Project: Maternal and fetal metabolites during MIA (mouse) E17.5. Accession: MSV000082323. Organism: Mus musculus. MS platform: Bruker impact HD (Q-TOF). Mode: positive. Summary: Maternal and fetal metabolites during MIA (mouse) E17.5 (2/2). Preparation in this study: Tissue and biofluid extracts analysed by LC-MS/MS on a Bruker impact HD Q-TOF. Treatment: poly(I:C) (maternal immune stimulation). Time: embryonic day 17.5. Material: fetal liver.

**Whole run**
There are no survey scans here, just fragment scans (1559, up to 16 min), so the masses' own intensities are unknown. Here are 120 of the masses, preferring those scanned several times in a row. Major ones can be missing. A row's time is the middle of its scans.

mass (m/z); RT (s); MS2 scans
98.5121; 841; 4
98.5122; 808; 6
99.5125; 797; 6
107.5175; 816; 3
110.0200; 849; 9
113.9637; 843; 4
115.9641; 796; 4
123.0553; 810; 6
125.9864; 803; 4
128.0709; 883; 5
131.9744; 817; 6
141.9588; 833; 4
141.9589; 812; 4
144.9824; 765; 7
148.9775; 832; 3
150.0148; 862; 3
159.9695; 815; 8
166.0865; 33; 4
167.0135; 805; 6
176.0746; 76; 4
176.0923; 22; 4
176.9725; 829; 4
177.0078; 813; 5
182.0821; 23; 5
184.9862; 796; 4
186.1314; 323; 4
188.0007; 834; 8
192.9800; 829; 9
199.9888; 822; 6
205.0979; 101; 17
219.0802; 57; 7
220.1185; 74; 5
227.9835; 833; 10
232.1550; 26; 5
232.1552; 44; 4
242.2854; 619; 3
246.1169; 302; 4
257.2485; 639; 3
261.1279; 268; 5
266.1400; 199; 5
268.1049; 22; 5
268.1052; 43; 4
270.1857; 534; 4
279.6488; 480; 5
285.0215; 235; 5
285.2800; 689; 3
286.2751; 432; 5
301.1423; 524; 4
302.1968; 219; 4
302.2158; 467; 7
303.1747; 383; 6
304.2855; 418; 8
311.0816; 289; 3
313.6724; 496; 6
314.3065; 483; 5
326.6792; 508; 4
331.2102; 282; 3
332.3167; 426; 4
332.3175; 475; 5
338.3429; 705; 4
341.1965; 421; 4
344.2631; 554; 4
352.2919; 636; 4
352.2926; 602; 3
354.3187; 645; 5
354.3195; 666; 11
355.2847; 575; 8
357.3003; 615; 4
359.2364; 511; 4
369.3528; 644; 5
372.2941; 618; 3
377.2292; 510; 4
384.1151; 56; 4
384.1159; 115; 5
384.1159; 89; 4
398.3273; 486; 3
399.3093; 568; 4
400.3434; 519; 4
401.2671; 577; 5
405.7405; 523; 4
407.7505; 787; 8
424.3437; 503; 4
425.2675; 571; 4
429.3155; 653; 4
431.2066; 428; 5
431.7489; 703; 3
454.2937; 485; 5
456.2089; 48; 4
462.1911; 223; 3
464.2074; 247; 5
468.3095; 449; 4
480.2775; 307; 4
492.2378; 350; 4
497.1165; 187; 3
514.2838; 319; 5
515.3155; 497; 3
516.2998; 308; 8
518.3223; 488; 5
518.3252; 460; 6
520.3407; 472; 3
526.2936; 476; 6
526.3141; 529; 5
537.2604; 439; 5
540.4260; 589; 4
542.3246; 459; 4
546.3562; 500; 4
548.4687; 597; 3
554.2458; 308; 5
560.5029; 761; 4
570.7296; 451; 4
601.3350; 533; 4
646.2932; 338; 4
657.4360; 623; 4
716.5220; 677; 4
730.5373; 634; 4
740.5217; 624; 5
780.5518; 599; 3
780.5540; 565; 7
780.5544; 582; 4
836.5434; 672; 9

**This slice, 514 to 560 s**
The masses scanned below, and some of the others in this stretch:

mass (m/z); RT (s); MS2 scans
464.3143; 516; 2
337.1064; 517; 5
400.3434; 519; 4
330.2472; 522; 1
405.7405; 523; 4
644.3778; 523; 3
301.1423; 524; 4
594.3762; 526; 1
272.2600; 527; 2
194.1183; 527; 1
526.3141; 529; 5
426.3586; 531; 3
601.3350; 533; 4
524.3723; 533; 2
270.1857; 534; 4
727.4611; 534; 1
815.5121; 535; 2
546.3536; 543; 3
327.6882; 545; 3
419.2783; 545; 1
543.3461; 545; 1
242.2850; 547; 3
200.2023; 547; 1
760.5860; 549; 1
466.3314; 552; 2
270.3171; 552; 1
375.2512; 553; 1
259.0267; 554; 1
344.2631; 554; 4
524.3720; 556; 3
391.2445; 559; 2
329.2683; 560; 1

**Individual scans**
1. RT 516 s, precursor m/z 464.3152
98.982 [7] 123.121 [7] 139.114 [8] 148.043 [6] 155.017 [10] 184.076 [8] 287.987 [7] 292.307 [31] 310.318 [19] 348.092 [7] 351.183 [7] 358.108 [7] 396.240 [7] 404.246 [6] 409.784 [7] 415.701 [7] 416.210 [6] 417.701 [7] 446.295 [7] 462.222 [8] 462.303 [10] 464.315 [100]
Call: Composition C23H47NO6P+; not identified further. A better scan would help confirm this.

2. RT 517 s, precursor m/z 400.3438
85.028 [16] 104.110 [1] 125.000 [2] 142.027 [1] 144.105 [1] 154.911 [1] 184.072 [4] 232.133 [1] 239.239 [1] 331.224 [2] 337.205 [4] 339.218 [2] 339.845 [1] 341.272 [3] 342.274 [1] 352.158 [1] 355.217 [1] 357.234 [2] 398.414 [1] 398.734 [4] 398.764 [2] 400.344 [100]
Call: Composition C23H46NO4+; not identified further.

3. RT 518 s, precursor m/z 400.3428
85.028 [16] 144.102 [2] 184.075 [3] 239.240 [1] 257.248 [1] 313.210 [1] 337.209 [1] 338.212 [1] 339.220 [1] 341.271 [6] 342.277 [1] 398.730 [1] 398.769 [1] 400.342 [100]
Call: [M+H]+ of CAR 16:0, C23H45NO4 (rule-based lipid annotation).
Peaks: 400.342 = precursor | 341.271 = C20H37O4+ (loss of C3H9N) | 144.102 = C7H14NO2+ | 85.028 = C4H5O2+

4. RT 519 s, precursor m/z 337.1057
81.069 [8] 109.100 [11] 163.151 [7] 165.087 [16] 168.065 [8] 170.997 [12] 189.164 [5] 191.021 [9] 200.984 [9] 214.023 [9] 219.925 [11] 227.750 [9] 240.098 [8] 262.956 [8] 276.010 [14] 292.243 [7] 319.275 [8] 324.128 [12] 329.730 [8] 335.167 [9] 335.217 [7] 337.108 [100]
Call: Tentative composition C18H18NaO5+. The call may need more than this one scan.

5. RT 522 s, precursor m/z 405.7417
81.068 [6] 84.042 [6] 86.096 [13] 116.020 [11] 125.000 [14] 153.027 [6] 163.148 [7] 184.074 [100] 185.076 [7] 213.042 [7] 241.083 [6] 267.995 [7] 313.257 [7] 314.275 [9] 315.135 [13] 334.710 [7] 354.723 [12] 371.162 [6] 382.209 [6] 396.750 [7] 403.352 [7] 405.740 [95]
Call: Small ions: 163.148 C12H19+, 86.096 C5H12N+.

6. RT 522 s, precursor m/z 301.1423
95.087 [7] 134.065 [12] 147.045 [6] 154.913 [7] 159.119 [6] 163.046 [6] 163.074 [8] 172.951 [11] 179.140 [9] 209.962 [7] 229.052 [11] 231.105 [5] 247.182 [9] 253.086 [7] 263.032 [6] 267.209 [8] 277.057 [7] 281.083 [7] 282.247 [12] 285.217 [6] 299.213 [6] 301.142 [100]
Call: Tentative composition C16H22NaO4+. Another ion of the same compound would help confirm this.

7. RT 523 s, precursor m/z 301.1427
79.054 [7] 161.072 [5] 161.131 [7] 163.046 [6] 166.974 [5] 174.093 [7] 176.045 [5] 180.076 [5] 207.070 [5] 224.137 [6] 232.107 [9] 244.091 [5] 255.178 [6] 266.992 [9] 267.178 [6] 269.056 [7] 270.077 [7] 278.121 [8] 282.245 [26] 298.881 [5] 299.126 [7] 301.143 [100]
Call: Tentative composition C16H22NaO4+. Another ion of the same compound would help confirm this.

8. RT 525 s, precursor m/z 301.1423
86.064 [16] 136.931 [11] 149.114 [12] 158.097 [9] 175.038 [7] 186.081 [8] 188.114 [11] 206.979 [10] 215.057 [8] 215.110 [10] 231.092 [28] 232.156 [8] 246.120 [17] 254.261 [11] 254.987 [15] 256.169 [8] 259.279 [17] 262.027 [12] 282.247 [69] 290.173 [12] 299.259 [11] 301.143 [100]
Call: Composition C16H22NaO4+; not identified further. Another ion of the same compound would help confirm this. Much of the strong signal is not assigned to this ion.

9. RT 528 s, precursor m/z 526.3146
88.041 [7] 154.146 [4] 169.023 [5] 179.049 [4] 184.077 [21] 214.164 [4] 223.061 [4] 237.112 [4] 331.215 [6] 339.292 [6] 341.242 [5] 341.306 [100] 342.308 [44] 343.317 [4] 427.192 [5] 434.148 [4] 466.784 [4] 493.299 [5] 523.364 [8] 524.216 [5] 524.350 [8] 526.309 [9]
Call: Probably LPS 18:0, C24H48NO9P, as [M+H]+. Estimated probability 0.74.
Peaks: 341.306 = C21H41O3+ | 339.292 = C21H39O3+ | 237.112 = C13H17O4+ | 223.061 = C11H11O5+ | 184.077 = C12H10NO+ | 179.049 = C13H7O+

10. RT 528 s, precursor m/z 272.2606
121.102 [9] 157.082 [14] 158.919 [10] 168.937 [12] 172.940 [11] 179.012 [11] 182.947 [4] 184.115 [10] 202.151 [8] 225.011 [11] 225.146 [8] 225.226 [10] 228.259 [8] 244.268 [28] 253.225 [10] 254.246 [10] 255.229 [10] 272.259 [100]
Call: Tentative composition C16H34NO2+. A better scan would help confirm this.

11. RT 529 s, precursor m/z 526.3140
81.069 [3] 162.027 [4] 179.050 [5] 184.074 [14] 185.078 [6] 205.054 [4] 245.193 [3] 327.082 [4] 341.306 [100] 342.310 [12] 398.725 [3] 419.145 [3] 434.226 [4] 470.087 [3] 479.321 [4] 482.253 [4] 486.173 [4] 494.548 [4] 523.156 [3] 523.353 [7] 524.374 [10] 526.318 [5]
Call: Probably LPS 18:0, C24H48NO9P, as [M+H]+. Estimated probability 0.74.
Peaks: 526.318 = precursor | 482.253 = C21H41NO9P+ (loss of C3H8) | 341.306 = C21H41O3+ | 184.074 = C5H15NO4P+ | 179.050 = C13H7O+

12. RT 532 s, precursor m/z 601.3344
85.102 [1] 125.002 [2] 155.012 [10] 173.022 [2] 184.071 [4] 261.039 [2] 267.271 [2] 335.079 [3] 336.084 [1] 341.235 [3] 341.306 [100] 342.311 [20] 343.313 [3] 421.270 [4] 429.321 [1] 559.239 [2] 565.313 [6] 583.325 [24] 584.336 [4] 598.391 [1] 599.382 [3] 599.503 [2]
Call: Lipid LPI 18:0 (C27H53O12P, [M+H]+); chains and positions are not fixed. Estimated probability 0.93.
Peaks: 583.325 = C27H52O11P+ (loss of H2O) | 565.313 = C27H50O10P+ (loss of 2 H2O) | 341.306 = C21H41O3+ | 155.012 = C3H8O5P+

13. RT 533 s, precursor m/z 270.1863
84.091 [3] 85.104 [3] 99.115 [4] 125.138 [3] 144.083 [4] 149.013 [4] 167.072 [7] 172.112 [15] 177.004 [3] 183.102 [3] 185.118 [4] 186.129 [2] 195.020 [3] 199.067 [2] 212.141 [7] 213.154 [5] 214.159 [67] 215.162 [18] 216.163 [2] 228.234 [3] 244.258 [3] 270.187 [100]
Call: Ion C18H24NO+, likely [M+H]+ of C18H23NO; structure open. A better scan would help confirm this. Estimated probability 0.71.
Peaks: 270.187 = precursor | 214.159 = C15H20N+ (loss of C3H4O) | 172.112 = C12H14N+ (loss of C6H10O)

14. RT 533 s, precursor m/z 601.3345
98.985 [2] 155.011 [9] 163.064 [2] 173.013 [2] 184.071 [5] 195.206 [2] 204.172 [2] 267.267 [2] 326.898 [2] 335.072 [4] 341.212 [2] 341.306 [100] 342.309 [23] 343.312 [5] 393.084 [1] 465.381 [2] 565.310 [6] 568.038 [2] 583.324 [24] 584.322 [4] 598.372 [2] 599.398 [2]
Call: Probably LPI 18:0, C27H53O12P, as [M+H]+. A better scan would help confirm this. Estimated probability 0.74.
Peaks: 583.324 = C27H52O11P+ (loss of H2O) | 341.306 = C21H41O3+ | 155.011 = C3H8O5P+

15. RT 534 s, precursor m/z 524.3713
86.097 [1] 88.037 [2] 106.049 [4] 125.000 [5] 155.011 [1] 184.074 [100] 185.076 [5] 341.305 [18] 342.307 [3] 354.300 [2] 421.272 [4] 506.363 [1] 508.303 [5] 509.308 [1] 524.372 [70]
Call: Composition C26H55NO7P+; not identified further. Estimated probability 1.00. Class: Glycerophospholipids.
Peaks: 524.372 = precursor | 341.305 = C21H41O3+ | 184.074 = C5H15NO4P+ | 125.000 = C2H6O4P+

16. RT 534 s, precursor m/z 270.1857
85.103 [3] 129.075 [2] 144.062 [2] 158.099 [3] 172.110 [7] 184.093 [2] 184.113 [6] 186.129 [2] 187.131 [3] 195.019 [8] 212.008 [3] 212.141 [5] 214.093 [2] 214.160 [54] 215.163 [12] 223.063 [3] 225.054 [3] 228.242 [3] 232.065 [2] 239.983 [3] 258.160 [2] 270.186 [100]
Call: Ion C18H24NO+, likely [M+H]+ of C18H23NO; structure open. A better scan would help confirm this. Estimated probability 0.90.
Peaks: 270.186 = precursor | 214.160 = C15H20N+ (loss of C3H4O) | 186.129 = C13H16N+ (loss of C5H8O) | 184.113 = C13H14N+ (loss of C5H10O)

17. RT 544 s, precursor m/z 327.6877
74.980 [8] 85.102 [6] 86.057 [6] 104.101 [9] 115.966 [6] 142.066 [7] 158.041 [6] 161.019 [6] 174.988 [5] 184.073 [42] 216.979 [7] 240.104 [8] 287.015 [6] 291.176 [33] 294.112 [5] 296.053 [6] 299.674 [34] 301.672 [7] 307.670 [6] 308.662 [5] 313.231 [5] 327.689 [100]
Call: Small ions: 85.102 C6H13+.

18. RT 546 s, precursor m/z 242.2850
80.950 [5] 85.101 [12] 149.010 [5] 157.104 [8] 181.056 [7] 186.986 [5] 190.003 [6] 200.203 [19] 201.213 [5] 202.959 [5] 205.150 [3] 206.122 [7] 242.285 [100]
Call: Tentative composition C16H36N+.

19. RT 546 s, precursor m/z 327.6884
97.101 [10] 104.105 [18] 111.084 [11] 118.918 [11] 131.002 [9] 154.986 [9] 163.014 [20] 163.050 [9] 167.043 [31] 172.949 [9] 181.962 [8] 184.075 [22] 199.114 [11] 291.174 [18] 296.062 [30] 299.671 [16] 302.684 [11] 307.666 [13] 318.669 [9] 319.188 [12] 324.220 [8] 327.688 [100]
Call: Small ions: 97.101 C7H13+.

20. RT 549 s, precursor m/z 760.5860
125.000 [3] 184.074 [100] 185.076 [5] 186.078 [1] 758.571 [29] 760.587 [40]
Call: PC 34:1, C42H82NO8P, [M+H]+; phosphatidylcholine by its class-specific fragments.
Peaks: 760.587 = precursor | 184.074 = C5H15NO4P+

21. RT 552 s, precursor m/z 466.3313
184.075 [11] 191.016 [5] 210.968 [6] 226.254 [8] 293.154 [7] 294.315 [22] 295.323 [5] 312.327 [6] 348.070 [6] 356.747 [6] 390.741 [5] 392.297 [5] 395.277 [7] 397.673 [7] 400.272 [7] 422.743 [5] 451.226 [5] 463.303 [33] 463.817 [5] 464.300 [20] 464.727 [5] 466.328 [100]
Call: Tentative composition C23H49NO6P+. A better scan would help confirm this.

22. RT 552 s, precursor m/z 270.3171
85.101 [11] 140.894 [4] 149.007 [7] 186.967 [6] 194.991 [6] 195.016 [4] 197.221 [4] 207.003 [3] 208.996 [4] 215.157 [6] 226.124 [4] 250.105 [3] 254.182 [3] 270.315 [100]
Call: Tentative composition C18H40N+. A better scan would help confirm this.

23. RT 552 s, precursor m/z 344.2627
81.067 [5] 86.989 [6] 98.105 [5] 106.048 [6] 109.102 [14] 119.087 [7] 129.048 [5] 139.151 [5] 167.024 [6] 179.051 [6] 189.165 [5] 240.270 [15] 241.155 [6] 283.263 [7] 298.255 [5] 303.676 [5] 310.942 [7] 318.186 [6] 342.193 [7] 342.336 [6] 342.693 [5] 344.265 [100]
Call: Small ions: 119.087 C9H11+, 109.102 C8H13+.

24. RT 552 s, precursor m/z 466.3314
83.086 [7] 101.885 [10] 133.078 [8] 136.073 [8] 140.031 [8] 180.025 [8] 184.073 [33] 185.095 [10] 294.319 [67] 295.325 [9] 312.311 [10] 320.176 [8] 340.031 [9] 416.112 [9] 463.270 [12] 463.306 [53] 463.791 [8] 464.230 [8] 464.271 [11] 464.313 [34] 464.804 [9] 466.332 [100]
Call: Tentative composition C23H49NO6P+. A better scan would help confirm this.

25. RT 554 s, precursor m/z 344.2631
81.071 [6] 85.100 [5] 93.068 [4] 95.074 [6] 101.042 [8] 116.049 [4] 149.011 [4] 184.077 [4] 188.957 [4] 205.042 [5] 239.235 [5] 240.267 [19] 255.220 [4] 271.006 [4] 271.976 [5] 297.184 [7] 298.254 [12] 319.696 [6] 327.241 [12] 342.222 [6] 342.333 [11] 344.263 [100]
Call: Small ions: 116.049 C8H6N+, 81.071 C6H9+.

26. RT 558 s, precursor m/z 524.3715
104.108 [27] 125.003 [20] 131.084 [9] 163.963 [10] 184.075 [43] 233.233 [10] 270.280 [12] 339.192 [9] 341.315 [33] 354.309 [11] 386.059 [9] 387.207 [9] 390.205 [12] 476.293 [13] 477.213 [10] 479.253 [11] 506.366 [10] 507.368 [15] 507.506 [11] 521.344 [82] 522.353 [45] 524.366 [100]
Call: lysophosphatidylcholine; LPC 18:0; C26H54NO7P; [M+H]+. Branching and the place of the chain on the backbone are not determined.
Peaks: 270.280 = C17H36NO+ | 184.075 = C5H15NO4P+ | 104.108 = C5H14NO+

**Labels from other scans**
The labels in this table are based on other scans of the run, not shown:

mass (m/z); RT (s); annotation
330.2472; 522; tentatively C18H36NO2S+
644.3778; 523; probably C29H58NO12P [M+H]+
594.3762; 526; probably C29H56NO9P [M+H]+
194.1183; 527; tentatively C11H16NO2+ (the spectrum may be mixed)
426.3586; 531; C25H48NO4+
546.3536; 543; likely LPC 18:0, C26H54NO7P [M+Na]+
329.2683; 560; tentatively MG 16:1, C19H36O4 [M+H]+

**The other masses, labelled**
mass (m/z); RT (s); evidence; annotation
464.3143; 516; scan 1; probably C23H47NO6P+
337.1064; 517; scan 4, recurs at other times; tentatively C18H18NaO5+ (perhaps background, or a peak's tail)
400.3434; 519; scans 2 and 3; CAR 16:0, C23H45NO4 [M+H]+
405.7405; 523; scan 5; no label
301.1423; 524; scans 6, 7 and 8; tentatively C16H22NaO4+
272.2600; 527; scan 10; tentatively C16H34NO2+
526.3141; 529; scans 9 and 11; likely LPS 18:0, C24H48NO9P [M+H]+
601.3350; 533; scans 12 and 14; LPI 18:0, C27H53O12P [M+H]+
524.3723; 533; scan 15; C26H55NO7P+
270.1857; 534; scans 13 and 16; probably C18H23NO [M+H]+
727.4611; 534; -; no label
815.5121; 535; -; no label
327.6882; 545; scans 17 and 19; no label
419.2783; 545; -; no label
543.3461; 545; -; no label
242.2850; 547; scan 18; tentatively C16H36N+
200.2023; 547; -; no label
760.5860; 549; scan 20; PC 34:1, C42H82NO8P [M+H]+
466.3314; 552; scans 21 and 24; tentatively C23H49NO6P+
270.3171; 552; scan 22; tentatively C18H40N+
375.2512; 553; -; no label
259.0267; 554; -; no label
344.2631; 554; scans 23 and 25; no label
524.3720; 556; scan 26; LPC 18:0, C26H54NO7P [M+H]+
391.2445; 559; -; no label